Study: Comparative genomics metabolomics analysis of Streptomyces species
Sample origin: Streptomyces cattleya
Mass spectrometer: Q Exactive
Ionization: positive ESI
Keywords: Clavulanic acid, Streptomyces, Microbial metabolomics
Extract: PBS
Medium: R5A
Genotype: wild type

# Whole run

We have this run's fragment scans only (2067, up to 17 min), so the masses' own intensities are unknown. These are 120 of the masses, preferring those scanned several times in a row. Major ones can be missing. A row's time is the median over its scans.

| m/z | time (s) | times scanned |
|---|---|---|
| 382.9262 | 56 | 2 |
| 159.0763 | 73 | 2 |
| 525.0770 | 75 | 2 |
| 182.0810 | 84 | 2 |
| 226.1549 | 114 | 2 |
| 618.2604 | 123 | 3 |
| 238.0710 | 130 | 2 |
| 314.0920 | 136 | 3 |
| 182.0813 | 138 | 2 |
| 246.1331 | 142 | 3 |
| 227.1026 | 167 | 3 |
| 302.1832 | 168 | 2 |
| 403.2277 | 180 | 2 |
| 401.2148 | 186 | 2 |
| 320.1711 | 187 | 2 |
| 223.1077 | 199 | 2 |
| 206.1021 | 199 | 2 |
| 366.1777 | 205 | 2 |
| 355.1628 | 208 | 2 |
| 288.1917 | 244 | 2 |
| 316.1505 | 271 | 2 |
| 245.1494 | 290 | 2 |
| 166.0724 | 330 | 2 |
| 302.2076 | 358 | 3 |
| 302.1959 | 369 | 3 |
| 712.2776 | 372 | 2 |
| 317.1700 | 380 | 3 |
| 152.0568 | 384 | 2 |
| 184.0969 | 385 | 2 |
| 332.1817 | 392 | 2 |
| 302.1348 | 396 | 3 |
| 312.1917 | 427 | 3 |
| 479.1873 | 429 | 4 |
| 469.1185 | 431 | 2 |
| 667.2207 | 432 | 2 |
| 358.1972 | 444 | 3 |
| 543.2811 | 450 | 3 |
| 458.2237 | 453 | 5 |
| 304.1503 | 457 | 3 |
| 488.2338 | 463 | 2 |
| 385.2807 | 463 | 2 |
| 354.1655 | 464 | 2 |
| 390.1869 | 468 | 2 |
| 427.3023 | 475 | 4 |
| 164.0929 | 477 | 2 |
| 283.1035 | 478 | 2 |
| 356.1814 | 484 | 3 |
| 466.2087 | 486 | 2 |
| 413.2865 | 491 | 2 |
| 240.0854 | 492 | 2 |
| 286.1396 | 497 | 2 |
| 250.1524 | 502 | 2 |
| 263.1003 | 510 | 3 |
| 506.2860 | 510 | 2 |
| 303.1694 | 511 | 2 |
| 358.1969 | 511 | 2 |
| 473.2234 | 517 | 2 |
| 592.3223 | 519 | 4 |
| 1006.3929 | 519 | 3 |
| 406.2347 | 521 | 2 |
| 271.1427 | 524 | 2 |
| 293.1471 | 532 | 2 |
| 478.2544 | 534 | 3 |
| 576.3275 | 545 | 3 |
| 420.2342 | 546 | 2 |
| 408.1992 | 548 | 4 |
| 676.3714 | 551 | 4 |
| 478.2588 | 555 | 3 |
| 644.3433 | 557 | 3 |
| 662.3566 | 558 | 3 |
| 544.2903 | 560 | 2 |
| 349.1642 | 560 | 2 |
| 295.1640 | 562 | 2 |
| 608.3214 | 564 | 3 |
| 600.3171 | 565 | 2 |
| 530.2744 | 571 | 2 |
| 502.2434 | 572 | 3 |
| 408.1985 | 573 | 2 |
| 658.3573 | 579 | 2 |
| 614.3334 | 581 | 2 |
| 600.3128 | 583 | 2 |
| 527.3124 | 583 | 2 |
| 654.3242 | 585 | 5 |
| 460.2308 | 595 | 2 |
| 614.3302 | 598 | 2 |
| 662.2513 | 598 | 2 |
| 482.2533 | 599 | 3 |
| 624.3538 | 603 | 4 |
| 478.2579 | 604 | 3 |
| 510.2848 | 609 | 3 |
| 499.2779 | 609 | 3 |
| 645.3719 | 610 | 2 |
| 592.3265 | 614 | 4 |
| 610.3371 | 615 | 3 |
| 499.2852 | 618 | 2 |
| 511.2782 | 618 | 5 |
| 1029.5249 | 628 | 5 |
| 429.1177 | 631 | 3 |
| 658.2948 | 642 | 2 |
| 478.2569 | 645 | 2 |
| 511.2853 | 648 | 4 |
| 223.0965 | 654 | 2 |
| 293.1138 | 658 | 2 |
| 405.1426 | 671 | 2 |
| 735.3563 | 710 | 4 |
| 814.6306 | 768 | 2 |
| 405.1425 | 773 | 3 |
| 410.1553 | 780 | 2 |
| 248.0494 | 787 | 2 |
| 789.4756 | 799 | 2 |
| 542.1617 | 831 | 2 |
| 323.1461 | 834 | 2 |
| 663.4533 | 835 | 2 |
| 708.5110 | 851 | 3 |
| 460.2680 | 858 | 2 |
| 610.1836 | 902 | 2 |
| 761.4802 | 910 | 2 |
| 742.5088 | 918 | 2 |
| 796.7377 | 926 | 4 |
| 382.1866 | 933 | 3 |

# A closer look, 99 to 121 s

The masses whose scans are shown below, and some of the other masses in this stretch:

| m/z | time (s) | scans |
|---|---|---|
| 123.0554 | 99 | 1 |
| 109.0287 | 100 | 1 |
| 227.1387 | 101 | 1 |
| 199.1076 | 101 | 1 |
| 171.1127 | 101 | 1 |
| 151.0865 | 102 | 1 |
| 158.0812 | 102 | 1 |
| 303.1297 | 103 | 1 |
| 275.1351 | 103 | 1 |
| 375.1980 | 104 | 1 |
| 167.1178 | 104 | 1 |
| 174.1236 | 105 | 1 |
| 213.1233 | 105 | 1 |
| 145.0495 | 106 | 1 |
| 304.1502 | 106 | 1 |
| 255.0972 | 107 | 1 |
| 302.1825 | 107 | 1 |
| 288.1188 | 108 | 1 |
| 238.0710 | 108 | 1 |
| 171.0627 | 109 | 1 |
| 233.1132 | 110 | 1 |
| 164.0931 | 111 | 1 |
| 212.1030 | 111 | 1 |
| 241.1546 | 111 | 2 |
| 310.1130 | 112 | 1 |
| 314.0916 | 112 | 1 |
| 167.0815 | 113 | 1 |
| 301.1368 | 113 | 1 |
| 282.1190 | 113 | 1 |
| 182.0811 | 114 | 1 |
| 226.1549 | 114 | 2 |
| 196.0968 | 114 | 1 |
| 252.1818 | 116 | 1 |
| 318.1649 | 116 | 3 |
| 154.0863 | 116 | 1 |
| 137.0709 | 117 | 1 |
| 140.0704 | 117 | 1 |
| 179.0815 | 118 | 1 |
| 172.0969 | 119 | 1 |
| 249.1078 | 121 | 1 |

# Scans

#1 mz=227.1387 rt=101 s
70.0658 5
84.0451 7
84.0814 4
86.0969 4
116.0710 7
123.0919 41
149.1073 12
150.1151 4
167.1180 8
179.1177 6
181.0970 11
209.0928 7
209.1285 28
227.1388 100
Ion C11H19N2O3+, likely [M+H]+ of C11H18N2O3; structure open. (p = 0.84).
Assigned peaks:
227.1388 C11H19N2O3+ (precursor)
209.1285 C11H17N2O2+ (loss of H2O)
181.0970 C9H13N2O2+ (loss of C2H6O)
179.1177 C10H15N2O+ (loss of CH4O2)
167.1180 C9H15N2O+ (loss of C2H4O2)
150.1151 C9H14N2+•
149.1073 C9H13N2+ (loss of C2H6O3)
123.0919 C7H11N2+
116.0710 C5H10NO2+
86.0969 C5H12N+
84.0814 C5H10N+
84.0451 C4H6NO+
70.0658 C4H8N+

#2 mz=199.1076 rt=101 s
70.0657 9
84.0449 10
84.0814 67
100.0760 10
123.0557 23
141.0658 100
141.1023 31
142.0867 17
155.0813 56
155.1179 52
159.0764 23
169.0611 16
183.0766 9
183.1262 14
Ion C9H15N2O3+, likely [M+H]+ of C9H14N2O3; structure open. (p = 0.86).
Assigned peaks:
183.0766 C8H11N2O3+ (loss of CH4)
169.0611 C7H9N2O3+ (loss of C2H6)
159.0764 C6H11N2O3+ (loss of C3H4)
155.1179 C8H15N2O+ (loss of CO2)
155.0813 C7H11N2O2+ (loss of C2H4O)
142.0867 C7H12NO2+ (loss of C2H3NO)
141.1023 C7H13N2O+ (loss of C2H2O2)
141.0658 C6H9N2O2+ (loss of C3H6O)
123.0557 C6H7N2O+ (loss of C3H8O2)
100.0760 C5H10NO+ (loss of C4H5NO2)
84.0814 C5H10N+
84.0449 C4H6NO+
70.0657 C4H8N+

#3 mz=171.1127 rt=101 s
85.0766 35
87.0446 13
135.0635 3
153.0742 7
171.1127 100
Ion C8H15N2O2+, likely [M+H]+ of C8H14N2O2; structure open. (p = 0.89).
Ranked candidates for C8H14N2O2 [M+H]+:
4-(3,4-dihydro-2H-pyrrol-5-ylamino)butanoic acid, O=C(O)CCCNC1=NCCC1, p=0.14
not listed, p=0.86
Assigned peaks:
171.1127 C8H15N2O2+ (precursor)
87.0446 C4H7O2+ (loss of C4H8N2)
85.0766 C4H9N2+ (loss of C4H6O2)

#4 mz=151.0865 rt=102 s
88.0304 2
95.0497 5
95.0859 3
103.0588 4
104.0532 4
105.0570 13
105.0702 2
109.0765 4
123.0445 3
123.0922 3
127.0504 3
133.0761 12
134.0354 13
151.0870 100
The ion is C8H11N2O+. (p = 0.99).
Ranked candidates for C8H10N2O [M+H]+:
2-Acetyl-3-ethylpyrazine, CCc1nccnc1C(C)=O, p=0.20
N,N-Dimethyl-4-nitrosoaniline, CN(C)c1ccc(N=O)cc1, p=0.14
2-Acetyl-3,5-dimethylpyrazine, CC(=O)c1ncc(C)nc1C, p=0.07
not listed, p=0.59
Assigned peaks:
151.0870 C8H11N2O+ (precursor)
133.0761 C8H9N2+ (loss of H2O)
123.0922 C7H11N2+ (loss of CO)
109.0765 C6H9N2+ (loss of C2H2O)
105.0570 C7H7N+•
95.0859 C7H11+ (loss of CN2O)
95.0497 C6H7O+ (loss of C2H4N2)
88.0304 C7H4+•

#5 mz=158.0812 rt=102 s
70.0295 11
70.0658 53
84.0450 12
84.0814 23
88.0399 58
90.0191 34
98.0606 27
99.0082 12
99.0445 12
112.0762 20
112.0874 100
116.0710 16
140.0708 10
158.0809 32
Ion C7H12NO3+, likely [M+H]+ of C7H11NO3; structure open. (p = 0.85).
Ranked candidates for C7H11NO3 [M+H]+:
N-acetylproline, CC(=O)N1CCCC1C(=O)O, p=0.14
not listed, p=0.86
Assigned peaks:
158.0809 C7H12NO3+ (precursor)
140.0708 C7H10NO2+ (loss of H2O)
116.0710 C5H10NO2+ (loss of C2H2O)
112.0762 C6H10NO+ (loss of CH2O2)
99.0445 C5H7O2+ (loss of C2H5NO)
99.0082 C4H3O3+ (loss of C3H9N)
98.0606 C5H8NO+ (loss of C2H4O2)
90.0191 C2H4NO3+ (loss of C5H8)
88.0399 C3H6NO2+ (loss of C4H6O)
84.0814 C5H10N+ (loss of C2H2O3)
84.0450 C4H6NO+ (loss of C3H6O2)
70.0658 C4H8N+ (loss of C3H4O3)
70.0295 C3H4NO+ (loss of C4H8O2)

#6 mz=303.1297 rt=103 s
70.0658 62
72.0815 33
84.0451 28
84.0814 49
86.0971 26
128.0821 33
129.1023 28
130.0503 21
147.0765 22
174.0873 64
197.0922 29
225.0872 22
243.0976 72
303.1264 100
Neutral losses: C5H7NO3 to 174.0873. Low-mass fragments fit 174.0873 C6H12N3O3+, 147.0765 C5H11N2O3+, 130.0503 C5H8NO3+, 129.1023 C6H13N2O+, 128.0821 C5H10N3O+, 86.0971 C5H12N+, 84.0814 C5H10N+, 84.0451 C4H6NO+, 70.0658 C4H8N+.

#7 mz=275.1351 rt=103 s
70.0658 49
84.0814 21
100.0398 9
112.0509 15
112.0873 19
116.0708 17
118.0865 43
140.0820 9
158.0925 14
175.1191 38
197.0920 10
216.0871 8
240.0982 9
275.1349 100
Tentatively 5-carbamimidamido-2-(3-carboxypropanoylamino)pentanoic acid, NC(N)=NCCCC(NC(=O)CCC(=O)O)C(=O)O (C10H18N4O5, [M+H]+). (p = 0.50). Likely class: Carboxylic acids and derivatives.
Ranked candidates for C10H18N4O5 [M+H]+:
5-carbamimidamido-2-(3-carboxypropanoylamino)pentanoic acid, NC(N)=NCCCC(NC(=O)CCC(=O)O)C(=O)O, p=0.50
not listed, p=0.50
Assigned peaks:
275.1349 C10H19N4O5+ (precursor)
240.0982 C10H14N3O4+ (loss of H2O + NH3)
216.0871 C9H14NO5+ (loss of CH5N3)
197.0920 C9H13N2O3+ (loss of CH6N2O2)
175.1191 C6H15N4O2+
158.0925 C6H12N3O2+
140.0820 C6H10N3O+
118.0865 C5H12NO2+
116.0708 C5H10NO2+
112.0873 C5H10N3+
112.0509 C4H6N3O+
100.0398 C4H6NO2+
84.0814 C5H10N+
70.0658 C4H8N+

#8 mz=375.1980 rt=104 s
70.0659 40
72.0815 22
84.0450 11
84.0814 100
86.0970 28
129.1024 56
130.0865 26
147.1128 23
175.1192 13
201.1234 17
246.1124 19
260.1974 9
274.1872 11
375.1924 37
Low-mass fragments fit 147.1128 C6H15N2O2+, 130.0865 C6H12NO2+, 129.1024 C6H13N2O+, 86.0970 C5H12N+, 84.0814 C5H10N+, 84.0450 C4H6NO+, 72.0815 C4H10N+.

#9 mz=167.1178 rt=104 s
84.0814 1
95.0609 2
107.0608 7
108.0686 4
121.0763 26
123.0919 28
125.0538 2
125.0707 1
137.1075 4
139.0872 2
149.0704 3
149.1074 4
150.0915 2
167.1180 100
The ion is C9H15N2O+. (p = 0.99).
Assigned peaks:
167.1180 C9H15N2O+ (precursor)
150.0915 C9H12NO+ (loss of NH3)
149.1074 C9H13N2+ (loss of H2O)
139.0872 C7H11N2O+ (loss of C2H4)
137.1075 C8H13N2+ (loss of CH2O)
125.0707 C6H9N2O+ (loss of C3H6)
123.0919 C7H11N2+ (loss of C2H4O)
121.0763 C7H9N2+ (loss of C2H6O)
108.0686 C6H8N2+•
107.0608 C6H7N2+ (loss of C3H8O)
95.0609 C5H7N2+ (loss of C4H8O)
84.0814 C5H10N+ (loss of C4H5NO)

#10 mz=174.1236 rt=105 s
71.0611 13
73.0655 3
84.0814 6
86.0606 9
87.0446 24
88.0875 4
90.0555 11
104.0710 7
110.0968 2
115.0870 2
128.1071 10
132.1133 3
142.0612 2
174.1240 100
Ion C7H16N3O2+, likely [M+H]+ of C7H15N3O2; structure open. (p = 0.82).
Assigned peaks:
174.1240 C7H16N3O2+ (precursor)
132.1133 C5H14N3O+ (loss of C2H2O)
115.0870 C5H11N2O+ (loss of C2H5NO)
104.0710 C4H10NO2+ (loss of C3H6N2)
90.0555 C3H8NO2+ (loss of C4H8N2)
88.0875 C3H10N3+ (loss of C4H6O2)
87.0446 C4H7O2+ (loss of C3H9N3)
86.0606 C4H8NO+ (loss of C3H8N2O)
84.0814 C5H10N+ (loss of C2H6N2O2)
71.0611 C3H7N2+

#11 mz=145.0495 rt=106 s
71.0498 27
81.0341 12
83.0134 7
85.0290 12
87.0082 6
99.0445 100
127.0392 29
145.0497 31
The ion is C6H9O4+. (p = 1.00).
Assigned peaks:
145.0497 C6H9O4+ (precursor)
127.0392 C6H7O3+ (loss of H2O)
99.0445 C5H7O2+ (loss of CH2O2)
87.0082 C3H3O3+ (loss of C3H6O)
85.0290 C4H5O2+ (loss of C2H4O2)
83.0134 C4H3O2+ (loss of C2H6O2)
81.0341 C5H5O+ (loss of CH2O2 + H2O)
71.0498 C4H7O+ (loss of C2H2O3)

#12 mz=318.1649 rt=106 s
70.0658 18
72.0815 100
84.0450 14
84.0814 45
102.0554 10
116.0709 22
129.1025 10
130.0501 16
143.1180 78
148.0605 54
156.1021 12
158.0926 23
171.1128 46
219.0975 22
Ion C13H24N3O6+, likely [M+H]+ of C13H23N3O6; structure open. (p = 0.98). Likely class: Polypeptides.
Assigned peaks:
219.0975 C8H15N2O5+ (loss of C5H9NO)
171.1128 C8H15N2O2+
158.0926 C6H12N3O2+
156.1021 C8H14NO2+
148.0605 C5H10NO4+
143.1180 C7H15N2O+
130.0501 C5H8NO3+
129.1025 C6H13N2O+
116.0709 C5H10NO2+
102.0554 C4H8NO2+
84.0814 C5H10N+
84.0450 C4H6NO+
72.0815 C4H10N+
70.0658 C4H8N+

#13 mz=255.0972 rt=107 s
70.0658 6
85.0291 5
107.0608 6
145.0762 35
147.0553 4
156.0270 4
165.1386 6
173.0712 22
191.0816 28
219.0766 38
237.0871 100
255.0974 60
The ion is C11H15N2O5+. (p = 0.99).
Assigned peaks:
255.0974 C11H15N2O5+ (precursor)
237.0871 C11H13N2O4+ (loss of H2O)
219.0766 C11H11N2O3+ (loss of 2 H2O)
191.0816 C10H11N2O2+ (loss of CH2O2 + H2O)
173.0712 C10H9N2O+
147.0553 C8H7N2O+
145.0762 C9H9N2+
107.0608 C6H7N2+
85.0291 C4H5O2+
70.0658 C4H8N+

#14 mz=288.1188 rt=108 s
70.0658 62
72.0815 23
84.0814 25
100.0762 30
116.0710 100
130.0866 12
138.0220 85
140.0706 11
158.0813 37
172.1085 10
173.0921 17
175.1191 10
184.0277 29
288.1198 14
Ion C11H18N3O6+, likely [M+H]+ of C11H17N3O6; structure open. (p = 0.97).
Ranked candidates for C11H17N3O6 [M+H]+:
Asp-Gly-Pro, NC(CC(=O)O)C(=O)NCC(=O)N1CCCC1C(=O)O, p=0.50
not listed, p=0.50
Assigned peaks:
288.1198 C11H18N3O6+ (precursor)
173.0921 C7H13N2O3+
172.1085 C7H14N3O2+
158.0813 C7H12NO3+
140.0706 C7H10NO2+
130.0866 C6H12NO2+
116.0710 C5H10NO2+
100.0762 C5H10NO+
84.0814 C5H10N+
72.0815 C4H10N+
70.0658 C4H8N+

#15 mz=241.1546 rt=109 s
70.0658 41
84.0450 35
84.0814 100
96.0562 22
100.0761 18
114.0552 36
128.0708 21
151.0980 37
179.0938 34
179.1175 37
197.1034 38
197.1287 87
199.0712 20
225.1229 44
Tentative composition C12H21N2O3+. (p = 0.65).
Assigned peaks:
225.1229 C11H17N2O3+ (loss of CH4)
197.1287 C10H17N2O2+ (loss of C2H4O)
179.1175 C10H15N2O+ (loss of C2H6O2)
179.0938 C10H13NO2+•
128.0708 C6H10NO2+
114.0552 C5H8NO2+
100.0761 C5H10NO+
84.0814 C5H10N+
84.0450 C4H6NO+
70.0658 C4H8N+

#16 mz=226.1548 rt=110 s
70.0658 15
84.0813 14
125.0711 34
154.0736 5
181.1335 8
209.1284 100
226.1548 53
Ion C11H20N3O2+, likely [M+H]+ of C11H19N3O2; structure open. (p = 0.82). Likely class: Carboxylic acids and derivatives.
Assigned peaks:
226.1548 C11H20N3O2+ (precursor)
209.1284 C11H17N2O2+ (loss of NH3)
181.1335 C10H17N2O+ (loss of CH3NO)
125.0711 C6H9N2O+
84.0813 C5H10N+
70.0658 C4H8N+

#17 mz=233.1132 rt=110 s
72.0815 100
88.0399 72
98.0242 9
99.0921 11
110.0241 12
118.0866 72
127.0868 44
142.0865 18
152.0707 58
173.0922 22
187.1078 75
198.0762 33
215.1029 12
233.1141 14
Level 3: related to the [M+H]+ ion of aspartylleucine, CC(C)CC(NC(=O)C(N)CC(=O)O)C(=O)O, with -CH2 (-14.0157 Da). That gives C9H16N2O5 ([M+H]+). Probably one CH2 fewer (demethylated form or lower homolog); the site is not known. Treat the relationship as a lead only.
Assigned peaks:
233.1141 C9H17N2O5+ (precursor)
215.1029 C9H15N2O4+ (loss of H2O)
198.0762 C9H12NO4+ (loss of H2O + NH3)
187.1078 C8H15N2O3+ (loss of CH2O2)
173.0922 C7H13N2O3+ (loss of C2H4O2)
152.0707 C8H10NO2+
142.0865 C7H12NO2+ (loss of C2H5NO3)
127.0868 C6H11N2O+
118.0866 C5H12NO2+
110.0241 C5H4NO2+
99.0921 C5H11N2+
98.0242 C4H4NO2+
88.0399 C3H6NO2+
72.0815 C4H10N+

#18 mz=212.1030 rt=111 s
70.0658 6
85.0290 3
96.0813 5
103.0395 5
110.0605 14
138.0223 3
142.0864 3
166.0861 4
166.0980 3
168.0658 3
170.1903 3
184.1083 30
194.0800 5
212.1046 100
Ion C9H14N3O3+, likely [M+H]+ of C9H13N3O3; structure open. (p = 0.72).
Assigned peaks:
212.1046 C9H14N3O3+ (precursor)
184.1083 C8H14N3O2+ (loss of CO)
168.0658 C8H10NO3+ (loss of CH4N2)
166.0980 C8H12N3O+ (loss of CH2O2)
142.0864 C7H12NO2+ (loss of C2H2N2O)
110.0605 C6H8NO+
103.0395 C4H7O3+
96.0813 C6H10N+
85.0290 C4H5O2+
70.0658 C4H8N+

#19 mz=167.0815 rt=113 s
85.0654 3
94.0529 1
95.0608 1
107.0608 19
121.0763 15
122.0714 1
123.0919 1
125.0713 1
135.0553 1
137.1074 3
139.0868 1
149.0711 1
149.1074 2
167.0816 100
Ion C8H11N2O2+, likely [M+H]+ of C8H10N2O2; structure open. (p = 0.84).
Assigned peaks:
167.0816 C8H11N2O2+ (precursor)
149.0711 C8H9N2O+ (loss of H2O)
139.0868 C7H11N2O+ (loss of CO)
135.0553 C7H7N2O+ (loss of CH4O)
125.0713 C6H9N2O+ (loss of C2H2O)
123.0919 C7H11N2+ (loss of CO2)
121.0763 C7H9N2+ (loss of CH2O2)
107.0608 C6H7N2+ (loss of C2H4O2)
95.0608 C5H7N2+ (loss of C3H4O2)
85.0654 C5H9O+ (loss of C3H2N2O)

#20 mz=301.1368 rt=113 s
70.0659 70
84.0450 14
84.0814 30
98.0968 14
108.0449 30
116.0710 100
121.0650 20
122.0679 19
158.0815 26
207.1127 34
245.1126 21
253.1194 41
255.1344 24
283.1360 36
Low-mass fragments fit 158.0815 C7H12NO3+, 121.0650 C8H9O+, 116.0710 C5H10NO2+, 108.0449 C6H6NO+, 98.0968 C6H12N+, 84.0814 C5H10N+, 84.0450 C4H6NO+.

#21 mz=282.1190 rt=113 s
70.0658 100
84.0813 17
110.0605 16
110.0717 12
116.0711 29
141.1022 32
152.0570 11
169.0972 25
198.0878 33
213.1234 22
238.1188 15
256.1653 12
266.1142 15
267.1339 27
Tentative composition C11H16N5O4+. This scan alone may not settle the call. (p = 0.52).
Ranked candidates for C11H15N5O4 [M+H]+:
1-Methyladenosine, Cn1cnc2c(ncn2C2OC(CO)C(O)C2O)c1=N, p=0.11
not listed, p=0.89
Assigned peaks:
213.1234 C8H15N5O2+•
198.0878 C8H12N3O3+ (loss of C3H4N2O)
169.0972 C8H13N2O2+
152.0570 C5H6N5O+
141.1022 C7H13N2O+
116.0711 C5H10NO2+
110.0717 C5H8N3+
110.0605 C6H8NO+
84.0813 C5H10N+
70.0658 C4H8N+

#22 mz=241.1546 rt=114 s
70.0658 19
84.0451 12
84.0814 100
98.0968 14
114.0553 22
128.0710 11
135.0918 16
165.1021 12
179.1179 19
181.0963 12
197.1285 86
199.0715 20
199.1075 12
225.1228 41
Tentative composition C12H21N2O3+. (p = 0.65).
Assigned peaks:
199.1075 C9H15N2O3+ (loss of C3H6)
197.1285 C10H17N2O2+ (loss of C2H4O)
179.1179 C10H15N2O+ (loss of C2H6O2)
165.1021 C9H13N2O+ (loss of C3H8O2)
135.0918 C8H11N2+
128.0710 C6H10NO2+
114.0553 C5H8NO2+
98.0968 C6H12N+
84.0814 C5H10N+
84.0451 C4H6NO+
70.0658 C4H8N+

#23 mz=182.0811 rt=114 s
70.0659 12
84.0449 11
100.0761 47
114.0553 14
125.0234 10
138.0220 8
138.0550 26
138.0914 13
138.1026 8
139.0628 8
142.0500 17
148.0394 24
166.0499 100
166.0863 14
The ion is C9H12NO3+. (p = 0.98).
Assigned peaks:
166.0499 C8H8NO3+ (loss of CH4)
148.0394 C8H6NO2+
142.0500 C6H8NO3+ (loss of C3H4)
138.0914 C8H12NO+ (loss of CO2)
138.0550 C7H8NO2+ (loss of C2H4O)
125.0234 C6H5O3+ (loss of C3H7N)
114.0553 C5H8NO2+ (loss of C4H4O)
100.0761 C5H10NO+ (loss of C4H2O2)
84.0449 C4H6NO+ (loss of C5H6O2)
70.0659 C4H8N+

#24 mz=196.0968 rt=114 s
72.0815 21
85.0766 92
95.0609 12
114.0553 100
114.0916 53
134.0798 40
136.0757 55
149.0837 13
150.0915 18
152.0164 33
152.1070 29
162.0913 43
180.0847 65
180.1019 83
The ion is C10H14NO3+.

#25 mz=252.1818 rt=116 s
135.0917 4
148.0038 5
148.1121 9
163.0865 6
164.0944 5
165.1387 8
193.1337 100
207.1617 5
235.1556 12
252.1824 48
Tentative composition C12H22N5O+. (p = 0.67).
Ranked candidates for C12H21N5O [M+H]+:
Arglecin, CC(C)Cc1ncc(CCCNC(=N)N)[nH]c1=O, p=0.09
CC(C)C1C(=O)C(CCCNC(=N)N)=NC=C1N, p=0.09
not listed, p=0.82
Assigned peaks:
252.1824 C12H22N5O+ (precursor)
235.1556 C12H19N4O+ (loss of NH3)
207.1617 C11H19N4+ (loss of CH3NO)
193.1337 C11H17N2O+ (loss of CH5N3)
165.1387 C10H17N2+ (loss of C2H5N3O)
163.0865 C9H11N2O+ (loss of C3H11N3)
148.1121 C10H14N+
135.0917 C8H11N2+

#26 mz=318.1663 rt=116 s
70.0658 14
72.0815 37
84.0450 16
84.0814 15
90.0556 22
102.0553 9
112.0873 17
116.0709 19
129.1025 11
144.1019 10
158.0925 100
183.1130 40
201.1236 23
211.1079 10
Ion C13H24N3O6+, likely [M+H]+ of C13H23N3O6; structure open. (p = 0.98).
Assigned peaks:
211.1079 C10H15N2O3+
201.1236 C9H17N2O3+
183.1130 C9H15N2O2+
158.0925 C6H12N3O2+
144.1019 C7H14NO2+
129.1025 C6H13N2O+
116.0709 C5H10NO2+
112.0873 C5H10N3+
102.0553 C4H8NO2+
90.0556 C3H8NO2+
84.0814 C5H10N+
84.0450 C4H6NO+
72.0815 C4H10N+
70.0658 C4H8N+

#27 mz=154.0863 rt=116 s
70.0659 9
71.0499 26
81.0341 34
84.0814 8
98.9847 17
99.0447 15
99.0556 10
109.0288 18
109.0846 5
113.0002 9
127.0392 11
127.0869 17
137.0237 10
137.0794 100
The ion is C8H12NO2+. Much of the strong signal is not assigned to this ion.

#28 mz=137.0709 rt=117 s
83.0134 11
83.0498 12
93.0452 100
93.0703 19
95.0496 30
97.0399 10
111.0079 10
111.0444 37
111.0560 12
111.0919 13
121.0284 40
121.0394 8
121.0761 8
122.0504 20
The ion is C7H9N2O+. (p = 0.99).
Assigned peaks:
121.0394 C6H5N2O+ (loss of CH4)
111.0560 C5H7N2O+ (loss of C2H2)
97.0399 C4H5N2O+ (loss of C3H4)
95.0496 C6H7O+ (loss of CH2N2)
93.0452 C5H5N2+ (loss of C2H4O)
83.0498 C5H7O+ (loss of C2H2N2)

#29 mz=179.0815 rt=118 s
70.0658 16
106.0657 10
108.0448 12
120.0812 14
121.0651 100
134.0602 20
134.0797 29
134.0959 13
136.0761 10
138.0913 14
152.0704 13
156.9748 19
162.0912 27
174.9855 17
The ion is C9H11N2O2+. (p = 0.97).
Assigned peaks:
152.0704 C8H10NO2+ (loss of HCN)
136.0761 C8H10NO+ (loss of HNCO)
134.0602 C8H8NO+ (loss of CH3NO)
121.0651 C8H9O+ (loss of CH2N2O)
120.0812 C8H10N+ (loss of CHNO2)
108.0448 C6H6NO+ (loss of C3H5NO)
106.0657 C7H8N+ (loss of C2H3NO2)
70.0658 C4H8N+

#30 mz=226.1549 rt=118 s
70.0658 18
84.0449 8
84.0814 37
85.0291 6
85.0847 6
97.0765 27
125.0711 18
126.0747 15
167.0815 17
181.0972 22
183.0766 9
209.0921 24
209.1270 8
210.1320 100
Tentative composition C11H20N3O2+. (p = 0.60).
Assigned peaks:
181.0972 C9H13N2O2+ (loss of C2H7N)
167.0815 C8H11N2O2+ (loss of C3H9N)
125.0711 C6H9N2O+
97.0765 C5H9N2+
85.0291 C4H5O2+
84.0814 C5H10N+
84.0449 C4H6NO+
70.0658 C4H8N+

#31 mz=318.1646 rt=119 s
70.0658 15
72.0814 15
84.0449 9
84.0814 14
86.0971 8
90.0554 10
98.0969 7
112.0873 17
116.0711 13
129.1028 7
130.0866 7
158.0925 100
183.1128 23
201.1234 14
Ion C13H24N3O6+, likely [M+H]+ of C13H23N3O6; structure open. (p = 0.97).
Assigned peaks:
201.1234 C9H17N2O3+
183.1128 C9H15N2O2+
158.0925 C6H12N3O2+
130.0866 C6H12NO2+
129.1028 C6H13N2O+
116.0711 C5H10NO2+
112.0873 C5H10N3+
98.0969 C6H12N+
90.0554 C3H8NO2+
86.0971 C5H12N+
84.0814 C5H10N+
84.0449 C4H6NO+
72.0814 C4H10N+
70.0658 C4H8N+

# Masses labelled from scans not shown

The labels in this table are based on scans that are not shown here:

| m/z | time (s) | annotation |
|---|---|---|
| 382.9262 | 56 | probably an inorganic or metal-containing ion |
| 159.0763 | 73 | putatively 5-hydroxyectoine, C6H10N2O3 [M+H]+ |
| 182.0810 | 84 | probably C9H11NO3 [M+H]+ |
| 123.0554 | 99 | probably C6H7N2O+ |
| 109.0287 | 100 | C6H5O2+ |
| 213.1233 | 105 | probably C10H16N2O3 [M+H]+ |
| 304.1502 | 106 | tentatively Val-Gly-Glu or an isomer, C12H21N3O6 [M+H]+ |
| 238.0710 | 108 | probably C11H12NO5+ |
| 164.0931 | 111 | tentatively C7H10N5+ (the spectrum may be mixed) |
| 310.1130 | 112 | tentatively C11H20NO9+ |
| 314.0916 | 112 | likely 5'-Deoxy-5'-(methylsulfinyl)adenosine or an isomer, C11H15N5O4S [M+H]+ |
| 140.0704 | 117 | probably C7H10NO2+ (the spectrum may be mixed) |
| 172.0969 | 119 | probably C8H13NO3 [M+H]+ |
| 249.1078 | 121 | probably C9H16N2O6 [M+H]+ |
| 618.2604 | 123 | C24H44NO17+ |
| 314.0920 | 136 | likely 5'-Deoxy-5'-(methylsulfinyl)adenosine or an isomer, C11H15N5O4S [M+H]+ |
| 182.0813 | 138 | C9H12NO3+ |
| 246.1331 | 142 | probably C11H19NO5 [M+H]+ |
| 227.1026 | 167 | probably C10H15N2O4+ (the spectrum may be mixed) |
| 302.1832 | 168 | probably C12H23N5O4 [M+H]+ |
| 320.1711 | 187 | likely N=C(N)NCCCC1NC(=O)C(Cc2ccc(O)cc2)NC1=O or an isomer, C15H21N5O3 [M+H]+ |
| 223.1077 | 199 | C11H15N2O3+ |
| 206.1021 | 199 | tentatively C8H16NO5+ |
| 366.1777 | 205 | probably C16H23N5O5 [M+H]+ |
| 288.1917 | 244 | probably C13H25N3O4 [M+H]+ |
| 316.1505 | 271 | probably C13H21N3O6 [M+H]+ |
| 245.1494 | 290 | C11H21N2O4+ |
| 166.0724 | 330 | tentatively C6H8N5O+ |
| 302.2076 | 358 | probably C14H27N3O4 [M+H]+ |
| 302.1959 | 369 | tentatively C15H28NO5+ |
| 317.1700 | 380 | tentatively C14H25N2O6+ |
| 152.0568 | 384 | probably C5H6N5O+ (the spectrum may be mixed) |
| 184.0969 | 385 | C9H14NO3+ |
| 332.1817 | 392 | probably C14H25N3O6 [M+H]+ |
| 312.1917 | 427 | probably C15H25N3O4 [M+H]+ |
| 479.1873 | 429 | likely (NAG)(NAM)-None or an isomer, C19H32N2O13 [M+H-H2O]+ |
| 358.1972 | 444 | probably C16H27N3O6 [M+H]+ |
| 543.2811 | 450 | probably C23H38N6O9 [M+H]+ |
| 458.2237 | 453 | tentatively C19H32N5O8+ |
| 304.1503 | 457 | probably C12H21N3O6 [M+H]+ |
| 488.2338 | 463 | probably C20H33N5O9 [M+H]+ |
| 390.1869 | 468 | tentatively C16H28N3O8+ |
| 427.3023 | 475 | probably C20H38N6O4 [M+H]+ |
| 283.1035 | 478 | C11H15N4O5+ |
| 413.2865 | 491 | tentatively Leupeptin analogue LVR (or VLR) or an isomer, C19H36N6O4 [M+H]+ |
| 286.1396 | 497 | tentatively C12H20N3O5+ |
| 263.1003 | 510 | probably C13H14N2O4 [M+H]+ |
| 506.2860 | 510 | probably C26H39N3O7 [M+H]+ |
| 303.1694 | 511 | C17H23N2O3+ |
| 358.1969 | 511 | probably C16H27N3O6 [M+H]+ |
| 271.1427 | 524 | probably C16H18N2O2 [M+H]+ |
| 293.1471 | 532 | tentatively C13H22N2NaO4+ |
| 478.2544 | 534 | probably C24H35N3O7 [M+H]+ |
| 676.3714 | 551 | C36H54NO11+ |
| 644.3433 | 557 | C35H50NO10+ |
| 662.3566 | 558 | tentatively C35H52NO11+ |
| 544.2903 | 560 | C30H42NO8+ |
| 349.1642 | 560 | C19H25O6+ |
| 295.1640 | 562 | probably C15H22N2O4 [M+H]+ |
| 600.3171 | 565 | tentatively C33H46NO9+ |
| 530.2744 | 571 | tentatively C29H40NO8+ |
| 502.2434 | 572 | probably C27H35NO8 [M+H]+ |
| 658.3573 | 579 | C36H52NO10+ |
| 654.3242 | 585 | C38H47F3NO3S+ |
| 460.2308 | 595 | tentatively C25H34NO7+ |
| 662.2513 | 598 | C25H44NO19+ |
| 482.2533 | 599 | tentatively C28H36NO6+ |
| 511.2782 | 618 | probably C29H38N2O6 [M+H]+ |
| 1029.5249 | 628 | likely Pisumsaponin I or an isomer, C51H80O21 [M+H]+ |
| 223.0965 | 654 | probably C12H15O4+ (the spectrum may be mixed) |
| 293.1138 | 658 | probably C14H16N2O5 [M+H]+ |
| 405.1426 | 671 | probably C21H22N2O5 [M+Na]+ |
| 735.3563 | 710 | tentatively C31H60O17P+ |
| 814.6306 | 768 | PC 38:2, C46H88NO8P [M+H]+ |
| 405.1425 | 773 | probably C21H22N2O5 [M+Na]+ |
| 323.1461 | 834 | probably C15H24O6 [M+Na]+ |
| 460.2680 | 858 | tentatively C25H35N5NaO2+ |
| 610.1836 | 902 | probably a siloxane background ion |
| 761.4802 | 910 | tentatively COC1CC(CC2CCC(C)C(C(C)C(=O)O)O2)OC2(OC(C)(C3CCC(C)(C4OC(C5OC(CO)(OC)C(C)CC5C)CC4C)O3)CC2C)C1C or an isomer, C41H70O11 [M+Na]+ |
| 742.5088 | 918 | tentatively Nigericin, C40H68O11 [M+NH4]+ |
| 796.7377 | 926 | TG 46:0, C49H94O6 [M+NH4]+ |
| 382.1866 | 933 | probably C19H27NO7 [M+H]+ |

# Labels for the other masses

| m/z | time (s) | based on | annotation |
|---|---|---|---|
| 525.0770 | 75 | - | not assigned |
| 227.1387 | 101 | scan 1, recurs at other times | probably C11H18N2O3 [M+H]+ (perhaps background, or a peak's tail) |
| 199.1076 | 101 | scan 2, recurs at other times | probably C9H14N2O3 [M+H]+ (perhaps background, or a peak's tail) |
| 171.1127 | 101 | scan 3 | probably C8H14N2O2 [M+H]+ |
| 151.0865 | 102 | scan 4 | C8H11N2O+ |
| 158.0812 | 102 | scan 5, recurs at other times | probably C7H11NO3 [M+H]+ (perhaps background, or a peak's tail) |
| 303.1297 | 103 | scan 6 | not assigned |
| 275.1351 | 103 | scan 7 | tentatively 5-carbamimidamido-2-(3-carboxypropanoylamino)pentanoic acid, C10H18N4O5 [M+H]+ |
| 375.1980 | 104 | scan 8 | not assigned |
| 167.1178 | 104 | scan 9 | C9H15N2O+ |
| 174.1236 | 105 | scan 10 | probably C7H15N3O2 [M+H]+ |
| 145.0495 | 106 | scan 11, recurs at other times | C6H9O4+ (perhaps background, or a peak's tail) |
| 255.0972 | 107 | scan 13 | C11H15N2O5+ |
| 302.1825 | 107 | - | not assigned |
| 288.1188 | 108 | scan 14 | probably C11H17N3O6 [M+H]+ |
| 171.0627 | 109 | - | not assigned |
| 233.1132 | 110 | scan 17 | probably C9H16N2O5 [M+H]+ |
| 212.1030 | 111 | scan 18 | probably C9H13N3O3 [M+H]+ |
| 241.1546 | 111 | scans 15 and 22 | tentatively C12H21N2O3+ |
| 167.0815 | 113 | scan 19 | probably C8H10N2O2 [M+H]+ |
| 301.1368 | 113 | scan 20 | not assigned |
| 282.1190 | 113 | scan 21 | tentatively C11H16N5O4+ |
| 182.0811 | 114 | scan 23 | C9H12NO3+ |
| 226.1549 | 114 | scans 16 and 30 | probably C11H19N3O2 [M+H]+ |
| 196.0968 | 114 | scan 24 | probably C10H14NO3+ |
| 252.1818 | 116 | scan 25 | tentatively C12H22N5O+ |
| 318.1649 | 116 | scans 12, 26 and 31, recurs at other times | probably C13H23N3O6 [M+H]+ (perhaps background, or a peak's tail) |
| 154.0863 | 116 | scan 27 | probably C8H12NO2+ (the spectrum may be mixed) |
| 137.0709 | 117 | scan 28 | C7H9N2O+ |
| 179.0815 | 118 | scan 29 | C9H11N2O2+ |
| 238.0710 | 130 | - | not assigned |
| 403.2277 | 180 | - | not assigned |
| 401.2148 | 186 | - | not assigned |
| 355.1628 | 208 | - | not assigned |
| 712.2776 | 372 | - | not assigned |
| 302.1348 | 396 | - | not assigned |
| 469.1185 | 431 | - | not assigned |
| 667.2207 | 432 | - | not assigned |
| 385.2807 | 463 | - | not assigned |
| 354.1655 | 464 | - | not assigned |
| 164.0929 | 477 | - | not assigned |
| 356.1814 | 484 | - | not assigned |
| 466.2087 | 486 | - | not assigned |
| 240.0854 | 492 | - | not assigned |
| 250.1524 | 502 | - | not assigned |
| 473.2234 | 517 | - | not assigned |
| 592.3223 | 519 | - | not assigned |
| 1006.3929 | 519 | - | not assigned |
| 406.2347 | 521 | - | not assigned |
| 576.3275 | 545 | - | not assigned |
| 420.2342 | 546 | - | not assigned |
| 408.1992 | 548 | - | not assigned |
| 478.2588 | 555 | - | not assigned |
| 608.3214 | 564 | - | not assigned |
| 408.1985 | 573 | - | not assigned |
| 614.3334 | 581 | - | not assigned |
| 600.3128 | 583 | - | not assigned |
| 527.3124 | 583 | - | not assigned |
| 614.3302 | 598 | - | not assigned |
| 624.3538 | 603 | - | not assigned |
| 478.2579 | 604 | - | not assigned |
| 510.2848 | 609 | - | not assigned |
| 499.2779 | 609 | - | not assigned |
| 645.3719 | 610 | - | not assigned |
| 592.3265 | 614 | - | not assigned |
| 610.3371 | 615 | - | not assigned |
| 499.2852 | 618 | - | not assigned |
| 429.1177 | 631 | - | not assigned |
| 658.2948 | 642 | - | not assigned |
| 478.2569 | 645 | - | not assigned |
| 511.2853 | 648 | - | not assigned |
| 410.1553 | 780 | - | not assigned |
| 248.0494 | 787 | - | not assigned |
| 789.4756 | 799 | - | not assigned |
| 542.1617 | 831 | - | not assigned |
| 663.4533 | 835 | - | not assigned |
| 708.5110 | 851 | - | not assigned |